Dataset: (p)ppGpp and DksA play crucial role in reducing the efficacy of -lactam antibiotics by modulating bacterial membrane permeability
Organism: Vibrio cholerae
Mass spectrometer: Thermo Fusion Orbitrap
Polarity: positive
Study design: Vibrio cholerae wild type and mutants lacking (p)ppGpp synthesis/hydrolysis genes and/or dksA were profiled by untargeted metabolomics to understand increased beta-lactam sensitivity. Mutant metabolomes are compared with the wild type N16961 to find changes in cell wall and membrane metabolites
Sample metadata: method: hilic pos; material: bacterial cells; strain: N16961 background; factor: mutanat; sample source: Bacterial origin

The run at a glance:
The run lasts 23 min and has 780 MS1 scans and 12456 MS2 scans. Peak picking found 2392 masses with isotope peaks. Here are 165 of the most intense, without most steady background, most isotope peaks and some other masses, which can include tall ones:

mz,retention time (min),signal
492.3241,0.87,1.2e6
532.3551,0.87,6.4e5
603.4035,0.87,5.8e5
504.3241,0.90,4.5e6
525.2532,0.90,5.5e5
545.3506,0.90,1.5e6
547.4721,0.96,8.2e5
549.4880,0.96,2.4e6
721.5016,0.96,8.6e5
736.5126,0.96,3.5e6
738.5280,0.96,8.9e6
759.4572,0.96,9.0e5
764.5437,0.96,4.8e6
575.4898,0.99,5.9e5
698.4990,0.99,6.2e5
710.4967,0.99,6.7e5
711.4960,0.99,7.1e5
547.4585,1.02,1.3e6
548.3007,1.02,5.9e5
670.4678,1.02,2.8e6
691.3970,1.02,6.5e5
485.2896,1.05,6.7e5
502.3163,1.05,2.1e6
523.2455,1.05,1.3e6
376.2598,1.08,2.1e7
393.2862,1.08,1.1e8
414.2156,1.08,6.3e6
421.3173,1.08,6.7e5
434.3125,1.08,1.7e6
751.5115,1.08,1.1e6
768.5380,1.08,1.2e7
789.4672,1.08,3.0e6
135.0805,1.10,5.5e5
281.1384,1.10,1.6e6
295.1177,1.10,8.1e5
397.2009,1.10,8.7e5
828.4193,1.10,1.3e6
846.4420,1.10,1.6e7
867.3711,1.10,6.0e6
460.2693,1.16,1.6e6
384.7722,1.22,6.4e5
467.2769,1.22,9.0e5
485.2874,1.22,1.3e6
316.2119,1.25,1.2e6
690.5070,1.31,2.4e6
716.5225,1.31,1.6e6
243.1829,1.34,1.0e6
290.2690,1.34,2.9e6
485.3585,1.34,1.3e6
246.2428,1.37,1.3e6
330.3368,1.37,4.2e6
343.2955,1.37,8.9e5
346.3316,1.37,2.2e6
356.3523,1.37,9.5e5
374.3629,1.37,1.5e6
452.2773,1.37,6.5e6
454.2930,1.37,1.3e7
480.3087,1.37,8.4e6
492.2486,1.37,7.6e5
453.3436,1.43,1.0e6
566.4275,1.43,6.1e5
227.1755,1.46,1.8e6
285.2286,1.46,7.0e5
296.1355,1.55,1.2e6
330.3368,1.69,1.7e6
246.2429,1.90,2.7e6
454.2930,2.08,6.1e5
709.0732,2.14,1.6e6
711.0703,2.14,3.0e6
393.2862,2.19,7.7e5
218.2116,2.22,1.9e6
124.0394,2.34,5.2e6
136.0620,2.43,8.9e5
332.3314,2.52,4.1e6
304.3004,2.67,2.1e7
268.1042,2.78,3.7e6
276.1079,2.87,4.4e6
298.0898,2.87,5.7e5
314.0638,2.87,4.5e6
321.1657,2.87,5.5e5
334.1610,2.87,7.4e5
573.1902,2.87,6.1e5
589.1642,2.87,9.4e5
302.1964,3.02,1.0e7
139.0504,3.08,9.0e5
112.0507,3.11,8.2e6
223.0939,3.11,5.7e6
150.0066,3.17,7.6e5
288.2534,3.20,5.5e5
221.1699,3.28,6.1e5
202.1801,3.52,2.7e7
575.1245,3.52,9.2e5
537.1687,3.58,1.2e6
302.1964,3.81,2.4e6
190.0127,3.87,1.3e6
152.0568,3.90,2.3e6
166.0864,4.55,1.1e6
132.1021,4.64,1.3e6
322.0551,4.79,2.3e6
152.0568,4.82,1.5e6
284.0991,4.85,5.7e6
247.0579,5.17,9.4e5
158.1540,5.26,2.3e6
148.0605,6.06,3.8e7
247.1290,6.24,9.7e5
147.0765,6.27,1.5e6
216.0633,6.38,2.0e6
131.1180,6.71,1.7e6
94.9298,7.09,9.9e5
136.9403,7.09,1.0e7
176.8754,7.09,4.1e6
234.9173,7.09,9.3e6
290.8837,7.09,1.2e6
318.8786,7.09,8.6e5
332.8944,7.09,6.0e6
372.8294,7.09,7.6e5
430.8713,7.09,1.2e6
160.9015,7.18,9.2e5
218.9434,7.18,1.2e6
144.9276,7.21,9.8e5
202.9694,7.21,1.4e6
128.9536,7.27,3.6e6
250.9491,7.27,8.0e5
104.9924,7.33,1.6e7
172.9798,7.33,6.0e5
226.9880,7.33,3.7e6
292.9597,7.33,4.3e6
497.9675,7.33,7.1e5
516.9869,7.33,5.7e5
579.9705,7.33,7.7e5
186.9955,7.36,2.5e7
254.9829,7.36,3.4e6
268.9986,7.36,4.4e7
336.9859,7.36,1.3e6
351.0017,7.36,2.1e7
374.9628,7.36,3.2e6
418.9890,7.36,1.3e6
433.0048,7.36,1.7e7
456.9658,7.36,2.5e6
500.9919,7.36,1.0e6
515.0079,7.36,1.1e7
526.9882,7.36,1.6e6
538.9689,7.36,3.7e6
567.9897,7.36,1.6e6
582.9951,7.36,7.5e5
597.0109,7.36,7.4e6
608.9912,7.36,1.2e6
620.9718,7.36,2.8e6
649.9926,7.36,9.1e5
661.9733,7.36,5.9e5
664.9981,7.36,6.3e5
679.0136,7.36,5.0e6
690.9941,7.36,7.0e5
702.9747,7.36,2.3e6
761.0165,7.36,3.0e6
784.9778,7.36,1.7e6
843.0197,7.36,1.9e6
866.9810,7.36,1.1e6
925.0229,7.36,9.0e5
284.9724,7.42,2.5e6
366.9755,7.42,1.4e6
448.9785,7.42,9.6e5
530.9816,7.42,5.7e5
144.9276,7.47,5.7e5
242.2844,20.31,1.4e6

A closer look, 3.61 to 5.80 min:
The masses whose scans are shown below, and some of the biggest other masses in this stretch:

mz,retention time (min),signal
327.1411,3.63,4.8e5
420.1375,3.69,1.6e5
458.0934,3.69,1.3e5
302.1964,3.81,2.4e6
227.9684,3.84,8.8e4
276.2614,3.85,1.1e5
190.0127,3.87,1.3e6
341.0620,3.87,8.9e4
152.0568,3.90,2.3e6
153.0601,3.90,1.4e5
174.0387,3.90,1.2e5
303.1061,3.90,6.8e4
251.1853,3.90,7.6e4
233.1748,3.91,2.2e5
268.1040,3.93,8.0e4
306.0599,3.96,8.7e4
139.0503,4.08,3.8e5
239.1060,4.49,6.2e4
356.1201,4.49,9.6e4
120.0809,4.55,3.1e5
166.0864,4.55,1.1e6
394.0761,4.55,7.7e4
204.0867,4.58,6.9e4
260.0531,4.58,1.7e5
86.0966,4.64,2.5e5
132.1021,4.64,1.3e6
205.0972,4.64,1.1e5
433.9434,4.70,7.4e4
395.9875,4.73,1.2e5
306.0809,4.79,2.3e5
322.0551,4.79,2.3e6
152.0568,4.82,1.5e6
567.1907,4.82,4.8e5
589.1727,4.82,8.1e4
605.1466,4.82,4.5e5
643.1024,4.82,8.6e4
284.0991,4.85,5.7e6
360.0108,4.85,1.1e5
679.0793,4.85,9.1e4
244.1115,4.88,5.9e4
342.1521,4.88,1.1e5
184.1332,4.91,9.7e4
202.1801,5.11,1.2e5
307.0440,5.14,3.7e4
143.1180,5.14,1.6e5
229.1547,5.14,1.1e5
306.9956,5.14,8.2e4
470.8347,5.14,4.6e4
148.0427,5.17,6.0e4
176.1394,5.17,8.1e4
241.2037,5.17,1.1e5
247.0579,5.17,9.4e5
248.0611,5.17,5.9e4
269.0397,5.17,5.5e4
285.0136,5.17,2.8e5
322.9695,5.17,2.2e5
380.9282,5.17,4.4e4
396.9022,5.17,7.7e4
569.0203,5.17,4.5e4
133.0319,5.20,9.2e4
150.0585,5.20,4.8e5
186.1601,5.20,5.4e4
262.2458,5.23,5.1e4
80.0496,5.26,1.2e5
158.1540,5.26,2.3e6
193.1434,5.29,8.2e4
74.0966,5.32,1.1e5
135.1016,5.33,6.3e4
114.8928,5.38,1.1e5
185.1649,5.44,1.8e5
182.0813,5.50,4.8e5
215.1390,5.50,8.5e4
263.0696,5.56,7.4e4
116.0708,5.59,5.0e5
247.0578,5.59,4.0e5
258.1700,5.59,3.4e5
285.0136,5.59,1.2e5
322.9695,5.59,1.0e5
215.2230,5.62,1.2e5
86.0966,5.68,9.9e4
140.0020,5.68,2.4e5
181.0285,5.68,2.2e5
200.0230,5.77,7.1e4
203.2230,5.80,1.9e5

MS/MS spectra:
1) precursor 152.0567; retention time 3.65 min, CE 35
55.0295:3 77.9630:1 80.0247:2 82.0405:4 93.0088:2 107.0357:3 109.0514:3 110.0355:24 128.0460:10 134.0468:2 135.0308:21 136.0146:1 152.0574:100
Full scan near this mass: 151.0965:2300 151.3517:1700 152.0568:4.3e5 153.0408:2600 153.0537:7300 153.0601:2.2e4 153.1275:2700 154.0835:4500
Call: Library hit: guanine; C5H5N5O; [M+H]+; Nc1nc2nc[nH]c2c(=O)[nH]1. Belongs to Organoheterocyclic compounds / Imidazopyrimidines.
Peak assignments:
  152.0574: C5H6N5O+ precursor
  135.0308: C5H3N4O+ loss of NH3
  134.0468: C5H4N5+ loss of H2O
  110.0355: C4H4N3O+ loss of CH2N2
  109.0514: C4H5N4+ loss of HNCO

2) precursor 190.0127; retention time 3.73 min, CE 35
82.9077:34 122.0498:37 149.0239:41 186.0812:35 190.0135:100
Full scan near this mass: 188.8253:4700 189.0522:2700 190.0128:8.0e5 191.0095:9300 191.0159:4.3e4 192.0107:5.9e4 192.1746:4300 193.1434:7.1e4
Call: Appears at about the same time as scan 1, and together they fit one molecule, C5H5N5O, as [M+H]+ there and [M+K]+ here. So this ion is probably C5H5KN5O+.

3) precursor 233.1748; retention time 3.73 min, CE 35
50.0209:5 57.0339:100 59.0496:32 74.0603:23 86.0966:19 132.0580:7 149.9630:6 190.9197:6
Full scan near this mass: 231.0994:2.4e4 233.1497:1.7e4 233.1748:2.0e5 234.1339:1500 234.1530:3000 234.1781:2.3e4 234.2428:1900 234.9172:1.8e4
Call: No confident formula. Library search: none.

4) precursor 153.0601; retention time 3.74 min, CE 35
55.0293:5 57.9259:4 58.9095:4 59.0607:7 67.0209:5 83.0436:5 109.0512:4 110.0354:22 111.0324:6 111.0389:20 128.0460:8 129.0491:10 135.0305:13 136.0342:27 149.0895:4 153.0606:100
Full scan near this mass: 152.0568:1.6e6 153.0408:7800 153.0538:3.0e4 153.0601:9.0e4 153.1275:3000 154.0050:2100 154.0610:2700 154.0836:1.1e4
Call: Ion formula C5H6N5O+; adduct and structure open. The selected precursor is its M+1 isotope peak.

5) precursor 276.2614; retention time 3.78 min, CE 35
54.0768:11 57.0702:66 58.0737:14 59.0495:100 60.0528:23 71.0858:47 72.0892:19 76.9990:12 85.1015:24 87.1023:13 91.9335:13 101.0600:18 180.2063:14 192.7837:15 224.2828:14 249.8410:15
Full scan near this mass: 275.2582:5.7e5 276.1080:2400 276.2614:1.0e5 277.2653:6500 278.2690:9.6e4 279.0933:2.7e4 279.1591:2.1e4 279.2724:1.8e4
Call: Likely formula C16H34O3 ([M+H]+, ion C16H35O3+). The selected precursor is its M+1 isotope peak. (p = 0.92)

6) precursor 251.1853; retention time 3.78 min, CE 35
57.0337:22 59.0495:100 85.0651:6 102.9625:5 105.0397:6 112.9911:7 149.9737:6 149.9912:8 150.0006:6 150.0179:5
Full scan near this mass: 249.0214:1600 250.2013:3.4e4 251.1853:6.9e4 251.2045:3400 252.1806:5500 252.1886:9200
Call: Tentatively Tetrapropylene glycol, CC(O)COC(C)COC(C)COC(C)CO (C12H26O5, [M+H]+). A better scan would help confirm this. (p = 0.51).
Candidates for C12H26O5 [M+H]+, with the chance of each:
  Tetrapropylene glycol, CC(O)COC(C)COC(C)COC(C)CO, p=51%
  CC(O)COC(C)COCC(C)OCC(C)O, p=8%
  CCC(O)OC(C)COCC(C)OC(O)CC, p=5%
  1-[2-[2-(2-hydroxypropoxy)propoxy]propoxy]propan-2-ol, CC(O)COCC(C)OCC(C)OCC(C)O, p=3%
  not listed, p=33%
Peak assignments:
  85.0651: C5H9O+
  59.0495: C3H7O+
  57.0337: C3H5O+

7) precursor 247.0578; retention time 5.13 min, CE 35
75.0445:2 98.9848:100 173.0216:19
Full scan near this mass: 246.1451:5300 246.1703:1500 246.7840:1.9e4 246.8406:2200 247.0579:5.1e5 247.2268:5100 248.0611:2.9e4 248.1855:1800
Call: [M+H]+ of C6H15O8P, probably glycero-3-phospho-(1'-glycerol), O=P(O)(OCC(O)CO)OCC(O)CO. (p = 0.72).
Candidates for C6H15O8P [M+H]+, with the chance of each:
  glycero-3-phospho-(1'-glycerol), O=P(O)(OCC(O)CO)OCC(O)CO, p=72%
  O=P(O)(OCC(O)CO)OC(CO)CO, p=4%
  not listed, p=24%
Peak assignments:
  173.0216: C3H10O6P+ loss of C3H6O2
  98.9848: H4O4P+

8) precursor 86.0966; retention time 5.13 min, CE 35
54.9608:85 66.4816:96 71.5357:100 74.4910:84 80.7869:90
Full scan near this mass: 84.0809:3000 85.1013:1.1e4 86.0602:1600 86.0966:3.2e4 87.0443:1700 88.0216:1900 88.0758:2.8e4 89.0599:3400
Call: Ion formula C5H12N+; adduct and structure open. A better scan would help confirm this. Much of the strong signal is not assigned to this ion.

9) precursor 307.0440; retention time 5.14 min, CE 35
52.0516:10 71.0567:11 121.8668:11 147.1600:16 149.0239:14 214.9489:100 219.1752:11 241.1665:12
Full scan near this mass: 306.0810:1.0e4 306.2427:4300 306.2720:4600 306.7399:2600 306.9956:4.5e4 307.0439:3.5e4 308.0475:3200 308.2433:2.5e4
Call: Best ion formula, uncertain: C10H12KN4O5+. This ion alone may not settle the call. The spectrum may be mixed.

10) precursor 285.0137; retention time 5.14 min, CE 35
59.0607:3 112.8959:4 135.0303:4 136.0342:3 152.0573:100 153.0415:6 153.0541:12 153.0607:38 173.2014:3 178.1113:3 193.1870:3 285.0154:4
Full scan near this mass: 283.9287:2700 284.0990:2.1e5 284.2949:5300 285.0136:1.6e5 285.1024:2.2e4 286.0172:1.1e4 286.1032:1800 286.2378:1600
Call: Elutes with scan 7, and together they fit one molecule, C6H15O8P, as [M+H]+ there and [M+K]+ here. The ion is then C6H15KO8P+.

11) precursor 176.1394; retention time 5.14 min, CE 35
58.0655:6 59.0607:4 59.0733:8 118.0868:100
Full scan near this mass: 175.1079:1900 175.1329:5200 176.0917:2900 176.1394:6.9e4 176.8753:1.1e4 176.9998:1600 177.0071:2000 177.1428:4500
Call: Best ion formula, uncertain: C7H18N3O2+. (p = 0.84).
Peak assignments:
  118.0868: C5H12NO2+ loss of C2H6N2
  59.0607: C2H7N2+
  58.0655: C3H8N+

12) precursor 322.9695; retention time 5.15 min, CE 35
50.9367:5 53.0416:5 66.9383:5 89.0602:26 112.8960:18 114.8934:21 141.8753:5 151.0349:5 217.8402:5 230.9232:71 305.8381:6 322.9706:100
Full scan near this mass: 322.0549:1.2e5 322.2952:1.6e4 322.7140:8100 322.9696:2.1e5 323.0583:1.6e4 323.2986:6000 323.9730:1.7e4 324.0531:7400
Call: Likely inorganic or metal-containing ion. (p = 0.80)

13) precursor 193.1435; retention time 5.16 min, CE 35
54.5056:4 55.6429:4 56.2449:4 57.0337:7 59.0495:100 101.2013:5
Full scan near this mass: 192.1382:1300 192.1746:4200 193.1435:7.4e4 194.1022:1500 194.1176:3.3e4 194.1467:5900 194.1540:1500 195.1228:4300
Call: Likely formula C9H20O4 ([M+H]+, ion C9H21O4+). (p = 0.97).
Candidates for C9H20O4 [M+H]+, with the chance of each:
  2-[2-(2-hydroxypropoxy)propoxy]propan-1-ol, CC(O)COC(C)COC(C)CO, p=19%
  1-[2-(2-hydroxypropoxy)propoxy]propan-2-ol, CC(O)COCC(C)OCC(C)O, p=10%
  3-[3-(3-hydroxypropoxy)propoxy]propan-1-ol, OCCCOCCCOCCCO, p=7%
  not listed, p=64%
Peak assignments:
  59.0495: C3H7O+
  57.0337: C3H5O+

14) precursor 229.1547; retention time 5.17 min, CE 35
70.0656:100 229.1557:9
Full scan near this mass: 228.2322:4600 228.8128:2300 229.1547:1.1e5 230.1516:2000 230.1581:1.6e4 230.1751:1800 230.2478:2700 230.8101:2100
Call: Best ion formula, uncertain: C11H21N2O3+. (p = 0.52).
Candidates for C11H20N2O3 [M+H]+, with the chance of each:
  Pro-ile, CCC(C)C(NC(=O)C1CCCN1)C(=O)O, p=20%
  not listed, p=80%
Peak assignments:
  229.1557: C11H21N2O3+ precursor
  70.0656: C4H8N+

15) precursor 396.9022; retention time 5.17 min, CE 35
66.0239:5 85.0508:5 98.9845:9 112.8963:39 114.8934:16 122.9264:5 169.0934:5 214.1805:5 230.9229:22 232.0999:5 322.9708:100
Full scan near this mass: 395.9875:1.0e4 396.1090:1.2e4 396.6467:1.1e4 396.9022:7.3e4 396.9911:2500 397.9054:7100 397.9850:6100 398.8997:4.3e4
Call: Likely inorganic or metal-containing ion. (p = 0.80)

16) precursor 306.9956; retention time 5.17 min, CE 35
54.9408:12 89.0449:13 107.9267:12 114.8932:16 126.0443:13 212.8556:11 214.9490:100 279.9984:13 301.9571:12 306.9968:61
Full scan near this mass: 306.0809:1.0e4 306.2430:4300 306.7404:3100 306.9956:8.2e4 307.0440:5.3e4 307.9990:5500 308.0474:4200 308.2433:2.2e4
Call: Likely inorganic or metal-containing ion. (p = 0.65)

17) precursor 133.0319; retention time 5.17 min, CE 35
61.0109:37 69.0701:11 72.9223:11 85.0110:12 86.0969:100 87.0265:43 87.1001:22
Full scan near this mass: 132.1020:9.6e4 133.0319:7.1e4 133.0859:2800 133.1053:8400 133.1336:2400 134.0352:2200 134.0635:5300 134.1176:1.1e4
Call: Precursor loses CH2O2 to 87.0265. No confident formula. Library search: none.

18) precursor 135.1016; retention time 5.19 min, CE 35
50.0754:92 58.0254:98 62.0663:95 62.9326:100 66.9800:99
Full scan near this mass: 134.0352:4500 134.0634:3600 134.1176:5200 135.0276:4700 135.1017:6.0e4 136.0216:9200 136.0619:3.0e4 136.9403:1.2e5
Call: Best ion formula, uncertain: C6H15O3+. Much of the strong signal is not assigned to this ion.

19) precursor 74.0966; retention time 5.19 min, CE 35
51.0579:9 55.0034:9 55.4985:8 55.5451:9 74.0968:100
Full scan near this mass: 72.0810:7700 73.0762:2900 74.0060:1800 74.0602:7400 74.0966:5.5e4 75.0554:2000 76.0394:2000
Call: Best ion formula, uncertain: C4H12N+. A better scan would help confirm this.

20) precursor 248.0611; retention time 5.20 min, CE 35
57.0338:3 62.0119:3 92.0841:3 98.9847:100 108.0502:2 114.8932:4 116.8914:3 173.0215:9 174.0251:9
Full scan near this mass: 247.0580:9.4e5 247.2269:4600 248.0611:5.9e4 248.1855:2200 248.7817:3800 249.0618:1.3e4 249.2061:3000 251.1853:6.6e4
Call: Tentatively glycero-3-phospho-(1'-glycerol), O=P(O)(OCC(O)CO)OCC(O)CO (C6H15O8P, [M+H]+). The selected precursor is its M+1 isotope peak. (p = 0.67)

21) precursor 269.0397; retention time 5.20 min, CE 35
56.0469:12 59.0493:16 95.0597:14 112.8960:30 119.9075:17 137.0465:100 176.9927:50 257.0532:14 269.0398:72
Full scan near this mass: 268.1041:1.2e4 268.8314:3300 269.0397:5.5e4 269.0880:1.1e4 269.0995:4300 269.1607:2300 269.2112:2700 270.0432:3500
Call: Elutes with scan 7, and together they fit one molecule, C6H15O8P, as [M+H]+ there and [M+Na]+ here. The ion is then C6H15NaO8P+.

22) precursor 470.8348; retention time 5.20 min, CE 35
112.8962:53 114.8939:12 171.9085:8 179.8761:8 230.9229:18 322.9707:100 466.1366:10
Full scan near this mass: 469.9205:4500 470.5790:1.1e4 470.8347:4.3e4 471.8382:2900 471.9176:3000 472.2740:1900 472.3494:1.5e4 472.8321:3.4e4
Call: Likely inorganic or metal-containing ion. (p = 0.80)

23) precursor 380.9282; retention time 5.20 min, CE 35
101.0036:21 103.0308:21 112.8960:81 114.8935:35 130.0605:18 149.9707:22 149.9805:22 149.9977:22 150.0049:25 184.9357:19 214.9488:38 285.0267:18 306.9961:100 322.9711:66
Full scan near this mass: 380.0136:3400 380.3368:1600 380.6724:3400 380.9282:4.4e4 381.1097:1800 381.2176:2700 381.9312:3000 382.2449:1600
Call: Likely inorganic or metal-containing ion. (p = 0.80)

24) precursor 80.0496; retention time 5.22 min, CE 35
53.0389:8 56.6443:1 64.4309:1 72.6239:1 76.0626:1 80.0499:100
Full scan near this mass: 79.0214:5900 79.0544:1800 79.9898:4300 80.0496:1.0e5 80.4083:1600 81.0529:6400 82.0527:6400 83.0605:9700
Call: Ion formula C5H6N+; adduct and structure open. A better scan would help confirm this. (p = 0.97).
Peak assignments:
  80.0499: C5H6N+ precursor
  53.0389: C4H5+ loss of HCN

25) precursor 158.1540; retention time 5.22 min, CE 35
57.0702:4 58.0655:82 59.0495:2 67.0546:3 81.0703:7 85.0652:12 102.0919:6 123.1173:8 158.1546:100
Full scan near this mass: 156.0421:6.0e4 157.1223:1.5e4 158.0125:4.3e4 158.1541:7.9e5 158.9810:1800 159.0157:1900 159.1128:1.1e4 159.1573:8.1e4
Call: [M+H]+ of C9H19NO, probably 2,2,6,6-Tetramethyl-4-piperidinol, CC1(C)CC(O)CC(C)(C)N1. (p = 0.76).
Candidates for C9H19NO [M+H]+, with the chance of each:
  2,2,6,6-Tetramethyl-4-piperidinol, CC1(C)CC(O)CC(C)(C)N1, p=76%
  not listed, p=24%
Peak assignments:
  158.1546: C9H20NO+ precursor
  123.1173: C9H15+ loss of H2O + NH3
  102.0919: C5H12NO+ loss of C4H8
  85.0652: C5H9O+ loss of C4H11N
  81.0703: C6H9+
  67.0546: C5H7+
  58.0655: C3H8N+
  57.0702: C4H9+

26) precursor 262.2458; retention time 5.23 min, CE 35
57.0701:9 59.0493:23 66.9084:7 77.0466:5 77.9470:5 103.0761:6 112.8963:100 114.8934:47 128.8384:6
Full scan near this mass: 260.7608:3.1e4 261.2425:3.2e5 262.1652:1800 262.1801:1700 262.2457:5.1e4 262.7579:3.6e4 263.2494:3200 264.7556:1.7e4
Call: Ion formula C15H33O3+; adduct and structure open. The selected precursor is its M+1 isotope peak.

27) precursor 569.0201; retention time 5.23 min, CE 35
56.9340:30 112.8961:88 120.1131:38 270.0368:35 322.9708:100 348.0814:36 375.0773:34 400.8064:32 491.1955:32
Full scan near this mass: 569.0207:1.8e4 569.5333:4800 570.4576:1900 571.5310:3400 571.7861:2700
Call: Likely inorganic or metal-containing ion. A better scan would help confirm this. (p = 0.78)

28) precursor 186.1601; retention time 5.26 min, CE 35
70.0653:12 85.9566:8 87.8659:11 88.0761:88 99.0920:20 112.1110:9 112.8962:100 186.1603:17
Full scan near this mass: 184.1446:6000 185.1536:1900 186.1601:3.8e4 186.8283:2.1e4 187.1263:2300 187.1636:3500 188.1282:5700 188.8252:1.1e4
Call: Likely formula C9H19N3O ([M+H]+, ion C9H20N3O+). A better scan would help confirm this. (p = 0.74).
Peak assignments:
  186.1603: C9H20N3O+ precursor
  99.0920: C5H11N2+ loss of C4H9NO
  88.0761: C4H10NO+ loss of C5H10N2
  70.0653: C4H8N+

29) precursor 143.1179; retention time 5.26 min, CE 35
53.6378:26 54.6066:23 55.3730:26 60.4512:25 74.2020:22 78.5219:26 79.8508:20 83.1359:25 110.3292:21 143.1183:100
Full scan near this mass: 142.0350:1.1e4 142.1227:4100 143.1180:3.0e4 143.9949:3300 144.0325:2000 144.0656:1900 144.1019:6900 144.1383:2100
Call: Ion formula C7H15N2O+; adduct and structure open. A better scan would help confirm this. Much of the strong signal is not assigned to this ion.

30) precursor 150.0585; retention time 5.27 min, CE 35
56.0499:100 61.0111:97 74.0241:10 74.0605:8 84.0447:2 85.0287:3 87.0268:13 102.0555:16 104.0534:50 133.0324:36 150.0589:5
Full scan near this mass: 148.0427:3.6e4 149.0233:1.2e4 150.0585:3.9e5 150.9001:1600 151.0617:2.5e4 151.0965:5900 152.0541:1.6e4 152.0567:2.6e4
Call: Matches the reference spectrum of Methionine. Formula C5H11NO2S, ion [M+H]+, structure CSCCC(N)C(=O)O.
Peak assignments:
  150.0589: C5H12NO2S+ precursor
  133.0324: C5H9O2S+ loss of NH3
  104.0534: C4H10NS+ loss of CH2O2
  102.0555: C4H8NO2+ loss of CH4S
  87.0268: C4H7S+ loss of CH5NO2
  85.0287: C4H5O2+
  84.0447: C4H6NO+
  74.0605: C3H8NO+ loss of C2H4OS
  74.0241: C2H4NO2+ loss of C3H8S
  61.0111: C2H5S+ loss of C3H7NO2
  56.0499: C3H6N+ loss of C2H6O2S

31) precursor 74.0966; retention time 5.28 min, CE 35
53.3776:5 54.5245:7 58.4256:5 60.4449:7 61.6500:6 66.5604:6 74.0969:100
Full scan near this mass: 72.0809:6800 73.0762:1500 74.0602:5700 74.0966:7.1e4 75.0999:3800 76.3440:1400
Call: Best ion formula, uncertain: C4H12N+. A better scan would help confirm this.

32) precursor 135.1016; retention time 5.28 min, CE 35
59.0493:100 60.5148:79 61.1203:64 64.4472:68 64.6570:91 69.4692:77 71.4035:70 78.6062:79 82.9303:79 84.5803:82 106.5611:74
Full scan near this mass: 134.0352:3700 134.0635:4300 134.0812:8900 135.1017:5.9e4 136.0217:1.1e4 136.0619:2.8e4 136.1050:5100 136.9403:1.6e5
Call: Ion formula C6H15O3+; adduct and structure open. A better scan would help confirm this. Much of the strong signal is not assigned to this ion.

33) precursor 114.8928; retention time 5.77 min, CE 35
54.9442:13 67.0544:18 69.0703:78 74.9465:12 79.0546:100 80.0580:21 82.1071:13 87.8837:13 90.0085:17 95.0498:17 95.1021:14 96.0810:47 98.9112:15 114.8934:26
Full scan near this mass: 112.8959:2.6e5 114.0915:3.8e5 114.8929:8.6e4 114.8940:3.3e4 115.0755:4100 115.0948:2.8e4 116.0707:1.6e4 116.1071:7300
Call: No confident formula. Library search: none.

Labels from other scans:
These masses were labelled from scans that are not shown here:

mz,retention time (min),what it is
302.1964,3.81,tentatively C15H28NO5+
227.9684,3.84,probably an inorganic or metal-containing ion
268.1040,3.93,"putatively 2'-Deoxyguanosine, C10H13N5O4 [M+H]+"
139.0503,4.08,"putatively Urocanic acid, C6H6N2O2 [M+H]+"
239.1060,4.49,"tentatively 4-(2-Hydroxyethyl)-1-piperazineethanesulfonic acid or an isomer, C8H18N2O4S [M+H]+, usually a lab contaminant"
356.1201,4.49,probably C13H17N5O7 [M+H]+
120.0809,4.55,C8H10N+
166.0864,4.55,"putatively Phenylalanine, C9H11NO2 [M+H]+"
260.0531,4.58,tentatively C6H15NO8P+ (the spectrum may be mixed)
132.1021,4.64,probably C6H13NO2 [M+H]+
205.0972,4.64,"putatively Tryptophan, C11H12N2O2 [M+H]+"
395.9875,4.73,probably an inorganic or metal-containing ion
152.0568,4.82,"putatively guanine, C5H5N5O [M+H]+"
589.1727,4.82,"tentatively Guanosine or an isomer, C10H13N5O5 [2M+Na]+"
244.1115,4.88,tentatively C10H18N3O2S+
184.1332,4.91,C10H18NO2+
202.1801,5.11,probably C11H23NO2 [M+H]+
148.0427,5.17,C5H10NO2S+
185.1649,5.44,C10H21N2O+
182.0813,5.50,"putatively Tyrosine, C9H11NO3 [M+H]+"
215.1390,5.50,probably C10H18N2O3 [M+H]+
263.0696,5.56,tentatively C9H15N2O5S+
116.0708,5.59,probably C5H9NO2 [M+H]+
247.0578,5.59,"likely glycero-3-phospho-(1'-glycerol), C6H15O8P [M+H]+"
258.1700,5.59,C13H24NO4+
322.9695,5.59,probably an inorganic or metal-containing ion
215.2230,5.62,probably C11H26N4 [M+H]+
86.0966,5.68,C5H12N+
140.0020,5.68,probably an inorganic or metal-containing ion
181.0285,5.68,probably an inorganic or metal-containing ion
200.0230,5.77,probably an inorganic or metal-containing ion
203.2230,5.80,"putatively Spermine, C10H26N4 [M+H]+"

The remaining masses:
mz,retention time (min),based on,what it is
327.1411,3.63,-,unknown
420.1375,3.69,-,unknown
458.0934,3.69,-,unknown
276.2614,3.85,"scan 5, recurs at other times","perhaps an isotope peak of C16H35O3+ (perhaps background, or a peak's tail)"
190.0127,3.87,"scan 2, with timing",probably [M+K]+ of the molecule that gives 152.0568 (putatively guanine)
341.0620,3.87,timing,probably [2M+K]+ of the molecule that gives 152.0568 (putatively guanine)
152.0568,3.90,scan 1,"putatively guanine, C5H5N5O [M+H]+"
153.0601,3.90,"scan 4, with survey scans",probably an isotope peak of 152.0568
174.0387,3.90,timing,probably [M+Na]+ of the molecule that gives 152.0568 (putatively guanine)
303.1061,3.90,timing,probably [2M+H]+ of the molecule that gives 152.0568 (putatively guanine)
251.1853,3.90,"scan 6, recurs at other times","tentatively Tetrapropylene glycol, C12H26O5 [M+H]+, usually a lab contaminant (perhaps background, or a peak's tail)"
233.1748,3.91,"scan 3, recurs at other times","unknown (perhaps background, or a peak's tail)"
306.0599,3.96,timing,probably [M+K]+ of the molecule that gives 268.1040 (putatively 2'-Deoxyguanosine)
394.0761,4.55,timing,probably [M+K]+ of the molecule that gives 356.1201 (C13H17N5O7)
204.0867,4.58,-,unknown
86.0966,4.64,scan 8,probably C5H12N+ (the spectrum may be mixed)
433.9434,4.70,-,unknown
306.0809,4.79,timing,probably [M+Na]+ of the molecule that gives 589.1727 (tentatively Guanosine or an isomer)
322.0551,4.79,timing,probably [M+K]+ of the molecule that gives 589.1727 (tentatively Guanosine or an isomer)
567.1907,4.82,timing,probably [2M+H]+ of the molecule that gives 589.1727 (tentatively Guanosine or an isomer)
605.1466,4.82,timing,probably [2M+K]+ of the molecule that gives 589.1727 (tentatively Guanosine or an isomer)
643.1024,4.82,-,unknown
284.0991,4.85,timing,probably [M+H]+ of the molecule that gives 589.1727 (tentatively Guanosine or an isomer)
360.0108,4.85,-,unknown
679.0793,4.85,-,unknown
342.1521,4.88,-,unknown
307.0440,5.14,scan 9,tentatively C10H12KN4O5+ (the spectrum may be mixed)
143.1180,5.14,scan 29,probably C7H15N2O+ (the spectrum may be mixed)
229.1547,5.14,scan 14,tentatively C11H21N2O3+
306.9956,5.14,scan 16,probably an inorganic or metal-containing ion
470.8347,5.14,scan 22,probably an inorganic or metal-containing ion
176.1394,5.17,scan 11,tentatively C7H18N3O2+
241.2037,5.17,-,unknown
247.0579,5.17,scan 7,"likely glycero-3-phospho-(1'-glycerol), C6H15O8P [M+H]+"
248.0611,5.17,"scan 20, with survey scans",probably an isotope peak of 247.0579
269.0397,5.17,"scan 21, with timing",probably [M+Na]+ of the molecule that gives 247.0579 (likely glycero-3-phospho-(1'-glycerol))
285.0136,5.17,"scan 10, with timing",probably [M+K]+ of the molecule that gives 247.0579 (likely glycero-3-phospho-(1'-glycerol))
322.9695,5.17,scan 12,probably an inorganic or metal-containing ion
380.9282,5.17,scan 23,probably an inorganic or metal-containing ion
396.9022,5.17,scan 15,probably an inorganic or metal-containing ion
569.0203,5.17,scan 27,probably an inorganic or metal-containing ion
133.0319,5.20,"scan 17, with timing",probably [M+H-NH3]+ of the molecule that gives 150.0585 (putatively Methionine)
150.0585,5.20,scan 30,"putatively Methionine, C5H11NO2S [M+H]+"
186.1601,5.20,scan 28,probably C9H19N3O [M+H]+
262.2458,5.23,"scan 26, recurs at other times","perhaps an isotope peak of C15H33O3+ (perhaps background, or a peak's tail)"
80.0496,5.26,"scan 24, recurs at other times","probably C5H6N+ (perhaps background, or a peak's tail)"
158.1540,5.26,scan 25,"likely 2,2,6,6-Tetramethyl-4-piperidinol, C9H19NO [M+H]+, usually a lab contaminant"
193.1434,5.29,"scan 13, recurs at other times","probably C9H20O4 [M+H]+ (perhaps background, or a peak's tail)"
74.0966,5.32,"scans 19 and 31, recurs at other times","tentatively C4H12N+ (perhaps background, or a peak's tail)"
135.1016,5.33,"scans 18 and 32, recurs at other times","tentatively C6H15O3+ (the spectrum may be mixed) (perhaps background, or a peak's tail)"
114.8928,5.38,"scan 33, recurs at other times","unknown (perhaps background, or a peak's tail)"
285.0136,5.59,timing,probably [M+K]+ of the molecule that gives 247.0578 (likely glycero-3-phospho-(1'-glycerol))

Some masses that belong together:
- At 3.90 min, 5 masses probably come from one molecule, putatively guanine (C5H5N5O): 152.0568 [M+H]+, 174.0387 [M+Na]+, 190.0127 [M+K]+, 303.1061 [2M+H]+ and 341.0620 [2M+K]+.
- At 3.93 min, 2 masses probably come from one molecule, putatively 2'-Deoxyguanosine (C10H13N5O4): 268.1040 [M+H]+ and 306.0599 [M+K]+.
- At 4.49 min, 2 masses probably come from one molecule, C13H17N5O7: 356.1201 [M+H]+ and 394.0761 [M+K]+.
- At 4.82 min, 6 masses probably come from one molecule, tentatively Guanosine or an isomer (C10H13N5O5): 589.1727 [2M+Na]+, 284.0991 [M+H]+, 306.0809 [M+Na]+, 322.0551 [M+K]+, 567.1907 [2M+H]+ and 605.1466 [2M+K]+.
- At 5.17 min, 3 masses probably come from one molecule, likely glycero-3-phospho-(1'-glycerol) (C6H15O8P): 247.0579 [M+H]+, 269.0397 [M+Na]+ and 285.0136 [M+K]+.
- At 5.20 min, 2 masses probably come from one molecule, putatively Methionine (C5H11NO2S): 150.0585 [M+H]+ and 133.0319 [M+H-NH3]+.
- At 5.59 min, 2 masses probably come from one molecule, likely glycero-3-phospho-(1'-glycerol) (C6H15O8P): 247.0578 [M+H]+ and 285.0136 [M+K]+.